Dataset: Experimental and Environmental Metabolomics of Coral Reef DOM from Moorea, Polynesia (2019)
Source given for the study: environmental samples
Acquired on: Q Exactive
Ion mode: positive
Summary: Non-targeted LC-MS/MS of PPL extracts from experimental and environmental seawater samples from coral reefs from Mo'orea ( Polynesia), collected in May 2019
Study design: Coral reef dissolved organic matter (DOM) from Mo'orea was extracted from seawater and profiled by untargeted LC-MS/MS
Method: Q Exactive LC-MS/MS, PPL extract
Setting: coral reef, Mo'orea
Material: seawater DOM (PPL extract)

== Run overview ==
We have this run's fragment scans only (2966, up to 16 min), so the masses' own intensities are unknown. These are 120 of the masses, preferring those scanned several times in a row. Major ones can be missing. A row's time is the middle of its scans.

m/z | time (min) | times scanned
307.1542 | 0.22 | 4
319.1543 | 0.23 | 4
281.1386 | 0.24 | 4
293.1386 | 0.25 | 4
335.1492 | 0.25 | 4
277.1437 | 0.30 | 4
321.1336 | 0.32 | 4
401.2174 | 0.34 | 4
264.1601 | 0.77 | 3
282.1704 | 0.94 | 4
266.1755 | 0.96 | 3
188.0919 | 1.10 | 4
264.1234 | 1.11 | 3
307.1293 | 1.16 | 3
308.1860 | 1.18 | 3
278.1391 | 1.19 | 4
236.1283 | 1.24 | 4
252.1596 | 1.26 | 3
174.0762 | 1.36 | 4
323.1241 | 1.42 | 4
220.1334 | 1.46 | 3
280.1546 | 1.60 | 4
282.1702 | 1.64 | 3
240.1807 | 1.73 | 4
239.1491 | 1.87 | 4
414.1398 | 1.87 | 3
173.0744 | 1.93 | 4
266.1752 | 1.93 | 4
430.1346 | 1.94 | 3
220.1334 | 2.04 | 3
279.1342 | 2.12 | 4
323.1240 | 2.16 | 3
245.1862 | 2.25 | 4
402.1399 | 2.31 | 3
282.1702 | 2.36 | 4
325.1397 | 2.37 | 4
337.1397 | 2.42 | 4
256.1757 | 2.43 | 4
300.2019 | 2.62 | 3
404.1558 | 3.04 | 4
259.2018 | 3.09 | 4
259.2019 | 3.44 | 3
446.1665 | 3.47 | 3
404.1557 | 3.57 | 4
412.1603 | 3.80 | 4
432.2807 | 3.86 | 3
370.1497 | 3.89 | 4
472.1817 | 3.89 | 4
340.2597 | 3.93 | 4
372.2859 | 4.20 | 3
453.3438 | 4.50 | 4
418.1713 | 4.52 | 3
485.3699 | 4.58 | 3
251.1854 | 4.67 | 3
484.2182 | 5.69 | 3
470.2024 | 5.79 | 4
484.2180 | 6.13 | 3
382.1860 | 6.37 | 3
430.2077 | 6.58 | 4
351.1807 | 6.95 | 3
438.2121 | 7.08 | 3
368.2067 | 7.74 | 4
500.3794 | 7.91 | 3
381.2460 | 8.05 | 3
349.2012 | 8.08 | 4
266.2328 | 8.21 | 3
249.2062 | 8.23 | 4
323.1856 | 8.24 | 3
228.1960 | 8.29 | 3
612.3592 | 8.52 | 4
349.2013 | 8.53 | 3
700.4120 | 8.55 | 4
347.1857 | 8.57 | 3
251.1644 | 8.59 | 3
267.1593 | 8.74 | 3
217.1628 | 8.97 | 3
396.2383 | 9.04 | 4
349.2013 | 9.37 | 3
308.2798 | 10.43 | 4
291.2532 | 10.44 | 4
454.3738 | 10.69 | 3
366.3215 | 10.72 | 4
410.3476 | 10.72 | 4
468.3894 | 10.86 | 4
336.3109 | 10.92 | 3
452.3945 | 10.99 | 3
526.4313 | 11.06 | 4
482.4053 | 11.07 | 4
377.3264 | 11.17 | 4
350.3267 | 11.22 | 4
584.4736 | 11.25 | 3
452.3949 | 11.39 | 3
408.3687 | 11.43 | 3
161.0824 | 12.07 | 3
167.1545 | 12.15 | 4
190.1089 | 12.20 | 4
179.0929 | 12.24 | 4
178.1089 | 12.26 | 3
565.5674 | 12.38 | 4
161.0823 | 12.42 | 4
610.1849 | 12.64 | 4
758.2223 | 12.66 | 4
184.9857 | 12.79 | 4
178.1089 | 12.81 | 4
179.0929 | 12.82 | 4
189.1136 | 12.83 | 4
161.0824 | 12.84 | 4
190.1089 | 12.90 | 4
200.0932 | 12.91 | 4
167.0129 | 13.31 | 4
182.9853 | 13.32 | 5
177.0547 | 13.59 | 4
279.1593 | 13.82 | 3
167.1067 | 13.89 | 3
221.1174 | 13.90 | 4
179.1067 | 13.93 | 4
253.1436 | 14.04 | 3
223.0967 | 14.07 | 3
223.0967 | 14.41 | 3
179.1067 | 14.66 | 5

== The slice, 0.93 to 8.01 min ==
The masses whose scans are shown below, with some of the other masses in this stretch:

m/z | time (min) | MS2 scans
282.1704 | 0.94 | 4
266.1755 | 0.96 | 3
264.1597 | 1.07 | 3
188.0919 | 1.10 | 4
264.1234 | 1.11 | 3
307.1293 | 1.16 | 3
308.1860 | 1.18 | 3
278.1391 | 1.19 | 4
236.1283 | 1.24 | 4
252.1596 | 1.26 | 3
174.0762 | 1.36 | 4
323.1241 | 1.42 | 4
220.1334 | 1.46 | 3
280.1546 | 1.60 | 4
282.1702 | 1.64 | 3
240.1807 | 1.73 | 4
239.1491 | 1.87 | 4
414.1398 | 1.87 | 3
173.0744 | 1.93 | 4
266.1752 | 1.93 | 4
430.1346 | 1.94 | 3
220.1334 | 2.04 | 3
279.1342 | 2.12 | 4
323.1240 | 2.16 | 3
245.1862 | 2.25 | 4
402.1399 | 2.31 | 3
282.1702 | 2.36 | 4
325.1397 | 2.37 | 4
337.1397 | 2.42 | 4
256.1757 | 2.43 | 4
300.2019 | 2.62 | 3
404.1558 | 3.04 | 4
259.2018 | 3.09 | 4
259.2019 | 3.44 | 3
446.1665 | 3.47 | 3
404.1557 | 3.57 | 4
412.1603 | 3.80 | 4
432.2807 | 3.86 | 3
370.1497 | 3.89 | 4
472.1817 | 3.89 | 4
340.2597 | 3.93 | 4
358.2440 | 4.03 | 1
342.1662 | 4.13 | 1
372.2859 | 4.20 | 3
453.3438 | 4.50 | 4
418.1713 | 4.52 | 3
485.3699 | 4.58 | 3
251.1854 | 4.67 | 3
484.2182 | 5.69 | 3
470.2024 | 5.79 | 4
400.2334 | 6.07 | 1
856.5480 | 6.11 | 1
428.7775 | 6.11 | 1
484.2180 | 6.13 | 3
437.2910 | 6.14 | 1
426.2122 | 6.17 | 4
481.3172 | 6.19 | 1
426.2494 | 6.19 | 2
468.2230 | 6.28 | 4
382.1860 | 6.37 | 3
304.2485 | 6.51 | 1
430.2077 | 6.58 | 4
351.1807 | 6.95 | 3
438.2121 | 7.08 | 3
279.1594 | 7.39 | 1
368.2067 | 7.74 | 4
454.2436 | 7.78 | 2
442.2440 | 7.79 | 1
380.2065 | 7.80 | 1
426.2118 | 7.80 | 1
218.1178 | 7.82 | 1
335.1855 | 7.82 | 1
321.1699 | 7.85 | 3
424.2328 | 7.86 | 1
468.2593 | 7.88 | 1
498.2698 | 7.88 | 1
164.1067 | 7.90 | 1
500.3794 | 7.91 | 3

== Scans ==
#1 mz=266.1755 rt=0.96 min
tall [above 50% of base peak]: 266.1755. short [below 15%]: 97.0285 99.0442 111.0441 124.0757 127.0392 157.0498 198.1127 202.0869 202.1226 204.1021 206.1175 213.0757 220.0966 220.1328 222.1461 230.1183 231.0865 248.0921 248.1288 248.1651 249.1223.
Composition C15H24NO3+; not identified further. A better scan would help confirm this.

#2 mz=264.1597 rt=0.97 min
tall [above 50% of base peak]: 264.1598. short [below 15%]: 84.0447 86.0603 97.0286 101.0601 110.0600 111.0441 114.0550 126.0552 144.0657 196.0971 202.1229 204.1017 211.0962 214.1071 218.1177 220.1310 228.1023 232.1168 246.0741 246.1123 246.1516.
Tentative composition C15H22NO3+. (p = 0.65).
Peak assignments:
  84.0447: C4H6NO+ (loss of C11H16O2)
  86.0603: C4H8NO+ (loss of C11H14O2)
  97.0286: C5H5O2+ (loss of C10H17NO)
  101.0601: C5H9O2+ (loss of C10H13NO)
  110.0600: C6H8NO+ (loss of C9H14O2)
  111.0441: C6H7O2+ (loss of C9H15NO)
  114.0550: C5H8NO2+ (loss of C10H14O)
  126.0552: C6H8NO2+ (loss of C9H14O)
  144.0657: C6H10NO3+ (loss of C9H12)
  196.0971: C10H14NO3+ (loss of C5H8)
  202.1229: C13H16NO+ (loss of C2H6O2)
  204.1017: C12H14NO2+ (loss of C3H8O)
  218.1177: C13H16NO2+ (loss of C2H6O)
  264.1598: C15H22NO3+ precursor

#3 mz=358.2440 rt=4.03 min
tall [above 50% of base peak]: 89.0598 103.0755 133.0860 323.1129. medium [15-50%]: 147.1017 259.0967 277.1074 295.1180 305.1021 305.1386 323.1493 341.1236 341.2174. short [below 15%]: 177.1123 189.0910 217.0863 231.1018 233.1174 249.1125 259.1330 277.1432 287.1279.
[M+NH4]+ of C15H32O8; a weak lead is COCCOCCOCCOCCOCCOCCOCCO or something close to it. (p = 0.51). Likely class: Organooxygen compounds.
Peak assignments:
  89.0598: C4H9O2+
  103.0755: C5H11O2+
  133.0860: C6H13O3+
  147.1017: C7H15O3+
  177.1123: C8H17O4+
  189.0910: C12H13O2+
  341.2174: C15H33O8+ (loss of NH3)
Possible structures for C15H32O8 [M+NH4]+ (probability):
  40% COCCOCCOCCOCCOCCOCCOCCO
  60% not listed

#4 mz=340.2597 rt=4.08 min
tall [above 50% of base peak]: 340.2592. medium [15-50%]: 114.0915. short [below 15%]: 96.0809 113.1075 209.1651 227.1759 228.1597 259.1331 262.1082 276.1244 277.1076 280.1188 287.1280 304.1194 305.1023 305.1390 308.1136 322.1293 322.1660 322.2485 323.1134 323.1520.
Likely formula C18H33N3O3 ([M+H]+, ion C18H34N3O3+).

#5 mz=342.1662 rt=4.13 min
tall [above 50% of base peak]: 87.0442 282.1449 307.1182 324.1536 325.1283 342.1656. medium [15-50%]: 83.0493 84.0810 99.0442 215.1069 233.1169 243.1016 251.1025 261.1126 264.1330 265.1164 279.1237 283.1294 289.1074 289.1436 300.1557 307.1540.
Likely formula C15H23N3O6 ([M+H]+, ion C15H24N3O6+).

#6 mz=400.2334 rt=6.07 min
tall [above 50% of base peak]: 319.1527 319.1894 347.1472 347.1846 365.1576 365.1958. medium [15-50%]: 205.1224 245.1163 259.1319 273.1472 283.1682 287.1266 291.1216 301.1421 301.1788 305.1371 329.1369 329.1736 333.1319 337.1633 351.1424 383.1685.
Tentative composition C20H34NO7+. A better scan would help confirm this.

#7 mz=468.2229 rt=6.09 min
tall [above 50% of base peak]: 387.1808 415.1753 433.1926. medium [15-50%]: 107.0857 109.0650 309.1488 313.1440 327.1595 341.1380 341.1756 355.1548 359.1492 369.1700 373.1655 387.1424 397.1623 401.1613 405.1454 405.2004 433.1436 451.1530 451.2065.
Composition C23H34NO9+; not identified further. (p = 0.99).
Peak assignments:
  107.0857: C8H11+
  109.0650: C7H9O+
  309.1488: C20H21O3+
  327.1595: C20H23O4+
  341.1380: C20H21O5+
  341.1756: C21H25O4+
  355.1548: C21H23O5+
  359.1492: C20H23O6+
  369.1700: C22H25O5+
  373.1655: C21H25O6+
  387.1808: C22H27O6+
  405.2004: C18H31NO9+•
  415.1753: C23H27O7+ (loss of 2 H2O + NH3)

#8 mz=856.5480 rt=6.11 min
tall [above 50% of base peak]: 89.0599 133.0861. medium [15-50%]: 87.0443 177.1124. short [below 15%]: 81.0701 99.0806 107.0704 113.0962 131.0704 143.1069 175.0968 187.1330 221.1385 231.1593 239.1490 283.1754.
Tentative composition C38H82NO19+. (p = 0.66). Likely class: Organooxygen compounds.
Peak assignments:
  81.0701: C6H9+
  87.0443: C4H7O2+
  89.0599: C4H9O2+
  99.0806: C6H11O+
  113.0962: C7H13O+
  131.0704: C6H11O3+
  133.0861: C6H13O3+
  143.1069: C8H15O2+
  177.1124: C8H17O4+
Possible structures for C38H78O19 [M+NH4]+ (probability):
  8% CCC(CO)(COCCOCCOCCOCCOCCOCCOCCOCCO)COCCOCCOCCOCCOCCOCCOCCOCCO (in silico)
  4% OCCOCCOCCOCCOCCOCCOCCOCCOCCCCOCCOCCOCCOCCOCCOCCOCCOCCOCCO
  88% not listed

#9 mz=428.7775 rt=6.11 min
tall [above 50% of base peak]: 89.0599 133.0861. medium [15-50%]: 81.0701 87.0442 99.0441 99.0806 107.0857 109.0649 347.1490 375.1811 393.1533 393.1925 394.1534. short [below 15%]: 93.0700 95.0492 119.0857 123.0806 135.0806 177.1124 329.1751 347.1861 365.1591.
Fragments with one fitting formula: 135.0806 C9H11O+, 133.0861 C6H13O3+, 123.0806 C8H11O+, 119.0857 C9H11+, 109.0649 C7H9O+, 107.0857 C8H11+, 99.0806 C6H11O+, 99.0441 C5H7O2+, 95.0492 C6H7O+, 93.0700 C7H9+, 89.0599 C4H9O2+, 87.0442 C4H7O2+, 81.0701 C6H9+. Often a marker: 133.0861 (polyethylene glycol unit), 89.0599 (polyethylene glycol unit); isomers are possible.

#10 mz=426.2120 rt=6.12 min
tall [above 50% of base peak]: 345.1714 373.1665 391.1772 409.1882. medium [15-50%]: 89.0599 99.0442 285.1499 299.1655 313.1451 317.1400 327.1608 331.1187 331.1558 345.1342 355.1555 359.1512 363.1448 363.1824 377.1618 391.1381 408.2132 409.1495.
Likely formula C21H28O8 ([M+NH4]+, ion C21H32NO8+).

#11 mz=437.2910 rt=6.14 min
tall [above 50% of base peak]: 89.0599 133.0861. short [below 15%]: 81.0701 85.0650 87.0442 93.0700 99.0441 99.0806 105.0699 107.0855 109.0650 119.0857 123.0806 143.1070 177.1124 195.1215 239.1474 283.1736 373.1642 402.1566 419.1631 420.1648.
Fragments with one fitting formula: 143.1070 C8H15O2+, 133.0861 C6H13O3+, 109.0650 C7H9O+, 99.0806 C6H11O+, 89.0599 C4H9O2+, 87.0442 C4H7O2+, 81.0701 C6H9+. Often a marker: 133.0861 (polyethylene glycol unit), 89.0599 (polyethylene glycol unit); isomers are possible. Candidate ion formulas, none certain: C25H41O6+, score 0.09.

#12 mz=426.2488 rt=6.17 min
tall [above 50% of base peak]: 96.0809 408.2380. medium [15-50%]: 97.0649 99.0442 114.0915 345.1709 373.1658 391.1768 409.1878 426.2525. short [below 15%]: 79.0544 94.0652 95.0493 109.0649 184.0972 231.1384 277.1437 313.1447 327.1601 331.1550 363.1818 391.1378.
Tentative composition C22H36NO7+. A better scan would help confirm this. (p = 0.74).
Peak assignments:
  79.0544: C6H7+
  94.0652: C6H8N+
  95.0493: C6H7O+
  96.0809: C6H10N+
  97.0649: C6H9O+
  99.0442: C5H7O2+
  109.0649: C7H9O+
  114.0915: C6H12NO+
  184.0972: C9H14NO3+
  231.1384: C15H19O2+ (loss of C7H17NO5)
  277.1437: C16H21O4+ (loss of C6H15NO3)
  313.1447: C19H21O4+
  327.1601: C20H23O4+
  331.1550: C19H23O5+
  345.1709: C20H25O5+
  408.2380: C22H34NO6+ (loss of H2O)
  426.2525: C22H36NO7+ precursor

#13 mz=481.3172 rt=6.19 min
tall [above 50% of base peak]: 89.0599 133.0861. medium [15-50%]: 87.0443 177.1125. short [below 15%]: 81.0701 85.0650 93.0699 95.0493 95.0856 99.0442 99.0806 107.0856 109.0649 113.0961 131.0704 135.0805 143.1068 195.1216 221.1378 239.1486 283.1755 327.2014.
Fragments with one fitting formula: 133.0861 C6H13O3+, 99.0806 C6H11O+, 89.0599 C4H9O2+, 87.0443 C4H7O2+, 81.0701 C6H9+. Often a marker: 133.0861 (polyethylene glycol unit), 89.0599 (polyethylene glycol unit); isomers are possible. Candidate ion formulas, none certain: C27H45O7+, score 0.41.

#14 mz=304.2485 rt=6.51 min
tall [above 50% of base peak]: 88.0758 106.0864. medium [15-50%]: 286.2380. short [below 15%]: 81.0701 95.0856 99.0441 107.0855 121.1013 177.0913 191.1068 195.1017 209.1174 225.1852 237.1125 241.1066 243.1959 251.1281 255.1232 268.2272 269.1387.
Likely formula C16H33NO4 ([M+H]+, ion C16H34NO4+). (p = 0.97). Likely class: Fatty Acyls.
Peak assignments:
  88.0758: C4H10NO+
  106.0864: C4H12NO2+ (loss of C12H22O2)
  225.1852: C14H25O2+
  286.2380: C16H32NO3+ (loss of H2O)
Possible structures for C16H33NO4 [M+H]+ (probability):
  11% O=C(CCCCCCCCCCCO)N(CCO)CCO (in silico)
  3% O=C(CCCCCCCCCCCO)OCCNCCO (in silico)
  86% not listed

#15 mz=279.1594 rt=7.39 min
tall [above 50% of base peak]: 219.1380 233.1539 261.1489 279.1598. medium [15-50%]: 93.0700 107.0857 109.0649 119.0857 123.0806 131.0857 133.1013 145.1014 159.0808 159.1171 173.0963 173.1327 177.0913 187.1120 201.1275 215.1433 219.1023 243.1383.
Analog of Damsin (C=C1C(=O)OC2C1CCC(C)C1CCC(=O)C12C); mass difference +30.0106, +CH2O. Ion C16H23O4+, neutral C16H22O4. Treat the relationship as a lead only.
Peak assignments:
  93.0700: C7H9+ (loss of C9H14O4)
  107.0857: C8H11+ (loss of C8H12O4)
  109.0649: C7H9O+ (loss of C9H14O3)
  119.0857: C9H11+ (loss of C7H12O4)
  123.0806: C8H11O+ (loss of C8H12O3)
  131.0857: C10H11+ (loss of C6H12O4)
  133.1013: C10H13+ (loss of C6H10O4)
  145.1014: C11H13+ (loss of C5H10O4)
  159.0808: C11H11O+ (loss of C5H12O3)
  159.1171: C12H15+ (loss of C4H8O4)
  173.0963: C12H13O+ (loss of C4H10O3)
  177.0913: C11H13O2+ (loss of C5H10O2)
  187.1120: C13H15O+ (loss of C3H8O3)
  201.1275: C14H17O+ (loss of C2H6O3)
  215.1433: C15H19O+ (loss of CH2O2 + H2O)
  219.1023: C13H15O3+ (loss of C3H8O)
  219.1380: C14H19O2+ (loss of C2H4O2)
  233.1539: C15H21O2+ (loss of CH2O2)
  243.1383: C16H19O2+ (loss of 2 H2O)
  261.1489: C16H21O3+ (loss of H2O)
  279.1598: C16H23O4+ precursor

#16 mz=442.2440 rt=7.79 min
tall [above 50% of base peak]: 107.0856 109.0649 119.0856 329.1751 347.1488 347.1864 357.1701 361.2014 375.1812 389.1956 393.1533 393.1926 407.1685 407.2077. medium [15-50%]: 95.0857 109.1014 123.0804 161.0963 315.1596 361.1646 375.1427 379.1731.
Likely formula C22H32O8 ([M+NH4]+, ion C22H36NO8+). (p = 0.97).
Peak assignments:
  95.0857: C7H11+
  107.0856: C8H11+
  109.0649: C7H9O+
  109.1014: C8H13+
  119.0856: C9H11+
  123.0804: C8H11O+
  161.0963: C11H13O+
  315.1596: C19H23O4+
  329.1751: C20H25O4+
  347.1488: C19H23O6+
  347.1864: C20H27O5+
  357.1701: C21H25O5+
  361.1646: C20H25O6+
  361.2014: C21H29O5+
  375.1812: C21H27O6+
  389.1956: C22H29O6+ (loss of 2 H2O + NH3)
  407.2077: C22H31O7+ (loss of H2O + NH3)

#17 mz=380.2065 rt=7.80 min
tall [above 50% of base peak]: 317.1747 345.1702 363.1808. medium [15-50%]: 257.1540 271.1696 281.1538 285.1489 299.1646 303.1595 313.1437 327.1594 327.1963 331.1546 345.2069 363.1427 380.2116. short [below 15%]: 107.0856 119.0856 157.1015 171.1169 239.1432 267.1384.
Likely formula C20H26O6 ([M+NH4]+, ion C20H30NO6+). (p = 0.98).
Peak assignments:
  107.0856: C8H11+
  119.0856: C9H11+
  157.1015: C12H13+
  171.1169: C13H15+
  239.1432: C17H19O+
  257.1540: C17H21O2+ (loss of C3H9NO4)
  267.1384: C18H19O2+
  271.1696: C18H23O2+ (loss of C2H7NO4)
  281.1538: C19H21O2+
  285.1489: C18H21O3+
  299.1646: C19H23O3+
  303.1595: C18H23O4+ (loss of C2H7NO2)
  313.1437: C19H21O4+
  317.1747: C19H25O4+ (loss of CH5NO2)
  327.1594: C20H23O4+ (loss of 2 H2O + NH3)
  331.1546: C19H23O5+
  345.1702: C20H25O5+ (loss of H2O + NH3)
  363.1808: C20H27O6+ (loss of NH3)
  380.2116: C20H30NO6+ precursor

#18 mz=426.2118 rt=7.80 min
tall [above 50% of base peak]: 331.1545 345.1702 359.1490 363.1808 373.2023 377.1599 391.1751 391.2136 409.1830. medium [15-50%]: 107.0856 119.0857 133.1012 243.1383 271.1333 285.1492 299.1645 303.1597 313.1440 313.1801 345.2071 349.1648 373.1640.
Likely formula C21H28O8 ([M+NH4]+, ion C21H32NO8+). (p = 0.97).
Peak assignments:
  107.0856: C8H11+
  119.0857: C9H11+
  133.1012: C10H13+
  243.1383: C16H19O2+ (loss of C5H13NO6)
  285.1492: C18H21O3+
  299.1645: C19H23O3+
  303.1597: C18H23O4+ (loss of C3H9NO4)
  313.1440: C19H21O4+
  313.1801: C20H25O3+
  331.1545: C19H23O5+
  345.1702: C20H25O5+
  349.1648: C19H25O6+ (loss of C2H7NO2)
  359.1490: C20H23O6+
  363.1808: C20H27O6+ (loss of CH5NO2)
  373.1640: C21H25O6+ (loss of 2 H2O + NH3)
  377.1599: C20H25O7+
  391.1751: C21H27O7+ (loss of H2O + NH3)

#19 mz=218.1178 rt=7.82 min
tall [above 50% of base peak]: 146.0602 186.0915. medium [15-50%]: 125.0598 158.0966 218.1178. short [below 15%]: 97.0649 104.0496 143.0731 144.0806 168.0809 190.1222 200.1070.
Likely formula C13H15NO2 ([M+H]+, ion C13H16NO2+). (p = 0.77).
Peak assignments:
  97.0649: C6H9O+ (loss of C7H7NO)
  125.0598: C7H9O2+ (loss of C6H7N)
  146.0602: C9H8NO+ (loss of C4H8O)
  158.0966: C11H12N+ (loss of C2H4O2)
  168.0809: C12H10N+
  186.0915: C12H12NO+ (loss of CH4O)
  200.1070: C13H14NO+ (loss of H2O)
  218.1178: C13H16NO2+ precursor

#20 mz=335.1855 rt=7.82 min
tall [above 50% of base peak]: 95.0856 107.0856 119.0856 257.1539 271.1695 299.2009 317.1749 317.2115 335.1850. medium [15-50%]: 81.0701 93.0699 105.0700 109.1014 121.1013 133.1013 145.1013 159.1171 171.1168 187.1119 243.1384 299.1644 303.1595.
Composition C19H27O5+; not identified further. (p = 1.00).
Peak assignments:
  81.0701: C6H9+
  93.0699: C7H9+
  95.0856: C7H11+
  105.0700: C8H9+
  107.0856: C8H11+
  109.1014: C8H13+
  119.0856: C9H11+
  121.1013: C9H13+
  133.1013: C10H13+
  145.1013: C11H13+ (loss of C8H14O5)
  159.1171: C12H15+ (loss of C7H12O5)
  171.1168: C13H15+ (loss of C6H12O5)
  187.1119: C13H15O+ (loss of C6H12O4)
  243.1384: C16H19O2+ (loss of C3H8O3)
  257.1539: C17H21O2+ (loss of C2H6O3)
  271.1695: C18H23O2+ (loss of CH2O2 + H2O)
  299.1644: C19H23O3+ (loss of 2 H2O)
  303.1595: C18H23O4+ (loss of CH4O)
  317.1749: C19H25O4+ (loss of H2O)
  335.1850: C19H27O5+ precursor

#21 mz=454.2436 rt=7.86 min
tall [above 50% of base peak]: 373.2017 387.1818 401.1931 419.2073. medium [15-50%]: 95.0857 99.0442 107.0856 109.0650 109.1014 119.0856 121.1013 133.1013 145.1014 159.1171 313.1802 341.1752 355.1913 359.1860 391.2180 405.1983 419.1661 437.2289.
Likely formula C23H32O8 ([M+NH4]+, ion C23H36NO8+). (p = 0.98). Likely class: Prenol lipids.
Peak assignments:
  95.0857: C7H11+
  99.0442: C5H7O2+
  107.0856: C8H11+
  109.0650: C7H9O+
  109.1014: C8H13+
  119.0856: C9H11+
  121.1013: C9H13+
  133.1013: C10H13+
  145.1014: C11H13+
  159.1171: C12H15+
  313.1802: C20H25O3+
  341.1752: C21H25O4+
  355.1913: C22H27O4+
  359.1860: C21H27O5+
  373.2017: C22H29O5+
  387.1818: C22H27O6+
  419.2073: C23H31O7+ (loss of H2O + NH3)

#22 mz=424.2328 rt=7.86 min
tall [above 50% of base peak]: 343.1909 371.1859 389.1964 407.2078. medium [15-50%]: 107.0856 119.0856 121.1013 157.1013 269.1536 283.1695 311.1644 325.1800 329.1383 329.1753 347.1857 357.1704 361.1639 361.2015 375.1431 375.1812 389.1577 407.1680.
Likely formula C22H30O7 ([M+NH4]+, ion C22H34NO7+). (p = 0.98).
Peak assignments:
  107.0856: C8H11+
  119.0856: C9H11+
  121.1013: C9H13+
  157.1013: C12H13+
  283.1695: C19H23O2+
  311.1644: C20H23O3+
  325.1800: C21H25O3+
  329.1383: C19H21O5+
  329.1753: C20H25O4+
  343.1909: C21H27O4+
  347.1857: C20H27O5+ (loss of C2H7NO2)
  357.1704: C21H25O5+
  361.1639: C20H25O6+
  361.2015: C21H29O5+ (loss of CH5NO2)
  371.1859: C22H27O5+ (loss of 2 H2O + NH3)
  375.1812: C21H27O6+
  389.1964: C22H29O6+ (loss of H2O + NH3)
  407.2078: C22H31O7+ (loss of NH3)

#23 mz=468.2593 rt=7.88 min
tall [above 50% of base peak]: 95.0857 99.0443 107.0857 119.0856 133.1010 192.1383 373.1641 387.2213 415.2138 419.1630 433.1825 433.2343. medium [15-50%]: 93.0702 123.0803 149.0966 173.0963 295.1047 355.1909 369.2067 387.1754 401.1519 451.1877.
Composition C24H38NO8+; not identified further. (p = 0.98).
Peak assignments:
  93.0702: C7H9+
  95.0857: C7H11+
  99.0443: C5H7O2+
  107.0857: C8H11+
  119.0856: C9H11+
  123.0803: C8H11O+
  133.1010: C10H13+
  149.0966: C10H13O+
  173.0963: C12H13O+
  192.1383: C12H18NO+
  295.1047: C14H17NO6+•
  355.1909: C22H27O4+
  369.2067: C23H29O4+
  373.1641: C21H25O6+

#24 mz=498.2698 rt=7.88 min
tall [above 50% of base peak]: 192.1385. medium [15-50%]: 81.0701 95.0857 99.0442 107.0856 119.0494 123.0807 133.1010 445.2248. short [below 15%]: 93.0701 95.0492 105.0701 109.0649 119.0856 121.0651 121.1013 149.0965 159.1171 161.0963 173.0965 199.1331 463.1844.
Composition C25H40NO9+; not identified further. (p = 0.98).
Peak assignments:
  81.0701: C6H9+
  93.0701: C7H9+
  95.0492: C6H7O+
  95.0857: C7H11+
  99.0442: C5H7O2+
  105.0701: C8H9+
  107.0856: C8H11+
  109.0649: C7H9O+
  119.0494: C8H7O+
  119.0856: C9H11+
  121.0651: C8H9O+
  121.1013: C9H13+
  123.0807: C8H11O+
  133.1010: C10H13+
  149.0965: C10H13O+
  159.1171: C12H15+
  161.0963: C11H13O+
  173.0965: C12H13O+
  192.1385: C12H18NO+
  199.1331: C11H19O3+

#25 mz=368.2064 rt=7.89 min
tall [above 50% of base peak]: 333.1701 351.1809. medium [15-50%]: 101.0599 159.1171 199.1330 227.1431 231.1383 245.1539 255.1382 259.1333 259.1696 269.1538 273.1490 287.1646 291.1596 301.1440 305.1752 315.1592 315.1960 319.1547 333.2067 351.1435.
Likely formula C19H26O6 ([M+NH4]+, ion C19H30NO6+). (p = 0.96).
Peak assignments:
  101.0599: C5H9O2+
  159.1171: C12H15+
  199.1330: C11H19O3+ (loss of C8H11NO3)
  227.1431: C16H19O+
  231.1383: C15H19O2+ (loss of C4H11NO4)
  245.1539: C16H21O2+ (loss of C3H9NO4)
  255.1382: C17H19O2+
  259.1333: C16H19O3+
  259.1696: C17H23O2+ (loss of C2H7NO4)
  269.1538: C18H21O2+
  273.1490: C17H21O3+
  287.1646: C18H23O3+
  291.1596: C17H23O4+ (loss of C2H7NO2)
  301.1440: C18H21O4+
  305.1752: C18H25O4+ (loss of CH5NO2)
  315.1592: C19H23O4+ (loss of 2 H2O + NH3)
  319.1547: C18H23O5+
  333.1701: C19H25O5+ (loss of H2O + NH3)
  351.1809: C19H27O6+ (loss of NH3)

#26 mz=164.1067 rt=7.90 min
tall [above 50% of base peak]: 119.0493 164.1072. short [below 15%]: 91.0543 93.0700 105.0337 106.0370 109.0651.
Composition C10H14NO+; not identified further. (p = 1.00). Likely class: Benzene and substituted derivatives.
Peak assignments:
  93.0700: C7H9+ (loss of C3H5NO)
  109.0651: C7H9O+ (loss of C3H5N)
  119.0493: C8H7O+ (loss of C2H7N)
  164.1072: C10H14NO+ precursor

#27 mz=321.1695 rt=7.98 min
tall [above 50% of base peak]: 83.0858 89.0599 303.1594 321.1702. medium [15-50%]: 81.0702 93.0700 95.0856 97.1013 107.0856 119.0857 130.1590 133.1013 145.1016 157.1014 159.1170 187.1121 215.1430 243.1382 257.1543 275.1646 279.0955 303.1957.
Likely formula C18H24O5 ([M+H]+, ion C18H25O5+). (p = 0.90).
Peak assignments:
  81.0702: C6H9+
  83.0858: C6H11+
  93.0700: C7H9+
  95.0856: C7H11+
  97.1013: C7H13+
  107.0856: C8H11+
  119.0857: C9H11+
  133.1013: C10H13+ (loss of C8H12O5)
  145.1016: C11H13+ (loss of C7H12O5)
  157.1014: C12H13+ (loss of C6H12O5)
  159.1170: C12H15+ (loss of C6H10O5)
  187.1121: C13H15O+ (loss of C5H10O4)
  215.1430: C15H19O+ (loss of C3H6O4)
  243.1382: C16H19O2+ (loss of C2H6O3)
  257.1543: C17H21O2+ (loss of CH2O2 + H2O)
  275.1646: C17H23O3+ (loss of CH2O2)
  303.1594: C18H23O4+ (loss of H2O)
  321.1702: C18H25O5+ precursor

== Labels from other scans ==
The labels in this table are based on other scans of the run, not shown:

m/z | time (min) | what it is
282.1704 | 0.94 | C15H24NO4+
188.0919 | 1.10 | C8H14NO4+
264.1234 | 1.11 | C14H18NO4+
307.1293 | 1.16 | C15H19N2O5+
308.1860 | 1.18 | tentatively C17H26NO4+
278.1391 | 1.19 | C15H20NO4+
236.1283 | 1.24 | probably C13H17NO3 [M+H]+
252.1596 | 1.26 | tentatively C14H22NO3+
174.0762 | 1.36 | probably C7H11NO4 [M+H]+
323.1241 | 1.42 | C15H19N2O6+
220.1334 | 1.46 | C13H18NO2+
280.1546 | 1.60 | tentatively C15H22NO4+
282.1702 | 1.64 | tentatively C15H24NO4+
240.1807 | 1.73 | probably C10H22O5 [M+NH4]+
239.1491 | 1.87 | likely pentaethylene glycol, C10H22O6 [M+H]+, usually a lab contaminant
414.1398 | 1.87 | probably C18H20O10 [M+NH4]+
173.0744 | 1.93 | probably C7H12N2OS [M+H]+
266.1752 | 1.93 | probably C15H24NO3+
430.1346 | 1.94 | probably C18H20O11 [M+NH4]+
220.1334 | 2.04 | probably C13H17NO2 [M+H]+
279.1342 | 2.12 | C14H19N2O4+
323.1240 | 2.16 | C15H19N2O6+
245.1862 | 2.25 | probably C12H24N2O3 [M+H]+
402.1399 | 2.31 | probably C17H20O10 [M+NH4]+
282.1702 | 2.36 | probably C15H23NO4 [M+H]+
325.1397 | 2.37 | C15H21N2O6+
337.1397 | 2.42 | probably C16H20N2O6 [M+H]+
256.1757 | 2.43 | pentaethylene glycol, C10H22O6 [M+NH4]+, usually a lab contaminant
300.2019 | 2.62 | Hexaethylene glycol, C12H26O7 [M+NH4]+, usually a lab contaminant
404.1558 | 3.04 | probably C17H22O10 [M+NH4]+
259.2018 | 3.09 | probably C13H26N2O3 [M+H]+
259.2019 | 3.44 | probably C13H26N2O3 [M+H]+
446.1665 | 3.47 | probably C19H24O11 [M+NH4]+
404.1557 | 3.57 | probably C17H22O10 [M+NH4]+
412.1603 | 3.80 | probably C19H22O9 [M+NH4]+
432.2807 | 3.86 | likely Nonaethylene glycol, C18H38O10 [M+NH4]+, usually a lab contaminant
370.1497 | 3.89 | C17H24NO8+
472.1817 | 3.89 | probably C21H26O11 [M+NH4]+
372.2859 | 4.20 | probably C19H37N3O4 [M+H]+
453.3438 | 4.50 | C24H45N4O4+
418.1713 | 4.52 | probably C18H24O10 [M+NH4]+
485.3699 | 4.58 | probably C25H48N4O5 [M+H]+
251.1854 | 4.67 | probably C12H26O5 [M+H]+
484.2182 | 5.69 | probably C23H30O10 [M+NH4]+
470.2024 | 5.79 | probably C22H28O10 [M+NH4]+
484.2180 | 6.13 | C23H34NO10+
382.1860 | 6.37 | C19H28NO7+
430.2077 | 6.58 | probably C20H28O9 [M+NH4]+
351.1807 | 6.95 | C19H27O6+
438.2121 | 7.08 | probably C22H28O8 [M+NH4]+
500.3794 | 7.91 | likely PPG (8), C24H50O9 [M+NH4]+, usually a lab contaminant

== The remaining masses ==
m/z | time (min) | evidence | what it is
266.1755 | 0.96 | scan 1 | probably C15H24NO3+
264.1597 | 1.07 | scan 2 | tentatively C15H22NO3+
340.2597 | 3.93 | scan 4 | probably C18H33N3O3 [M+H]+
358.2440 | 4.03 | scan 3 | tentatively COCCOCCOCCOCCOCCOCCOCCO or an isomer, C15H32O8 [M+NH4]+, usually a lab contaminant
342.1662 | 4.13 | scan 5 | probably C15H23N3O6 [M+H]+
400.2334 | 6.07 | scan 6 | tentatively C20H34NO7+
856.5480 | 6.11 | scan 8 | tentatively C38H82NO19+, in a PEG-type series, so probably a contaminant
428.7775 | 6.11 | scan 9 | unlabelled
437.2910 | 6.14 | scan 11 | unlabelled
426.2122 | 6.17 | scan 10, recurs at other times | probably C21H28O8 [M+NH4]+ (perhaps background, or a peak's tail)
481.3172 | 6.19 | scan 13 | unlabelled
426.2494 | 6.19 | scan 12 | tentatively C22H36NO7+
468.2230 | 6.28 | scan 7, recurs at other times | C23H34NO9+ (perhaps background, or a peak's tail)
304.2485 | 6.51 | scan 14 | probably C16H33NO4 [M+H]+
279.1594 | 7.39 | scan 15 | C16H23O4+
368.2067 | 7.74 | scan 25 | probably C19H26O6 [M+NH4]+
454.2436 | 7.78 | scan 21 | probably C23H32O8 [M+NH4]+
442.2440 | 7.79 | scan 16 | probably C22H32O8 [M+NH4]+
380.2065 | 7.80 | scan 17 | probably C20H26O6 [M+NH4]+
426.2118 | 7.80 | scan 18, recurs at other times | probably C21H28O8 [M+NH4]+ (perhaps background, or a peak's tail)
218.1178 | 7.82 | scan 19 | probably C13H15NO2 [M+H]+
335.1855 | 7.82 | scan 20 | C19H27O5+
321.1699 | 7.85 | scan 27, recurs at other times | probably C18H24O5 [M+H]+ (perhaps background, or a peak's tail)
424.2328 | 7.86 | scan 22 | probably C22H30O7 [M+NH4]+
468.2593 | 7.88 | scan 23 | C24H38NO8+
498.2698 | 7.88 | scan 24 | C25H40NO9+
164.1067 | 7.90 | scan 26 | C10H14NO+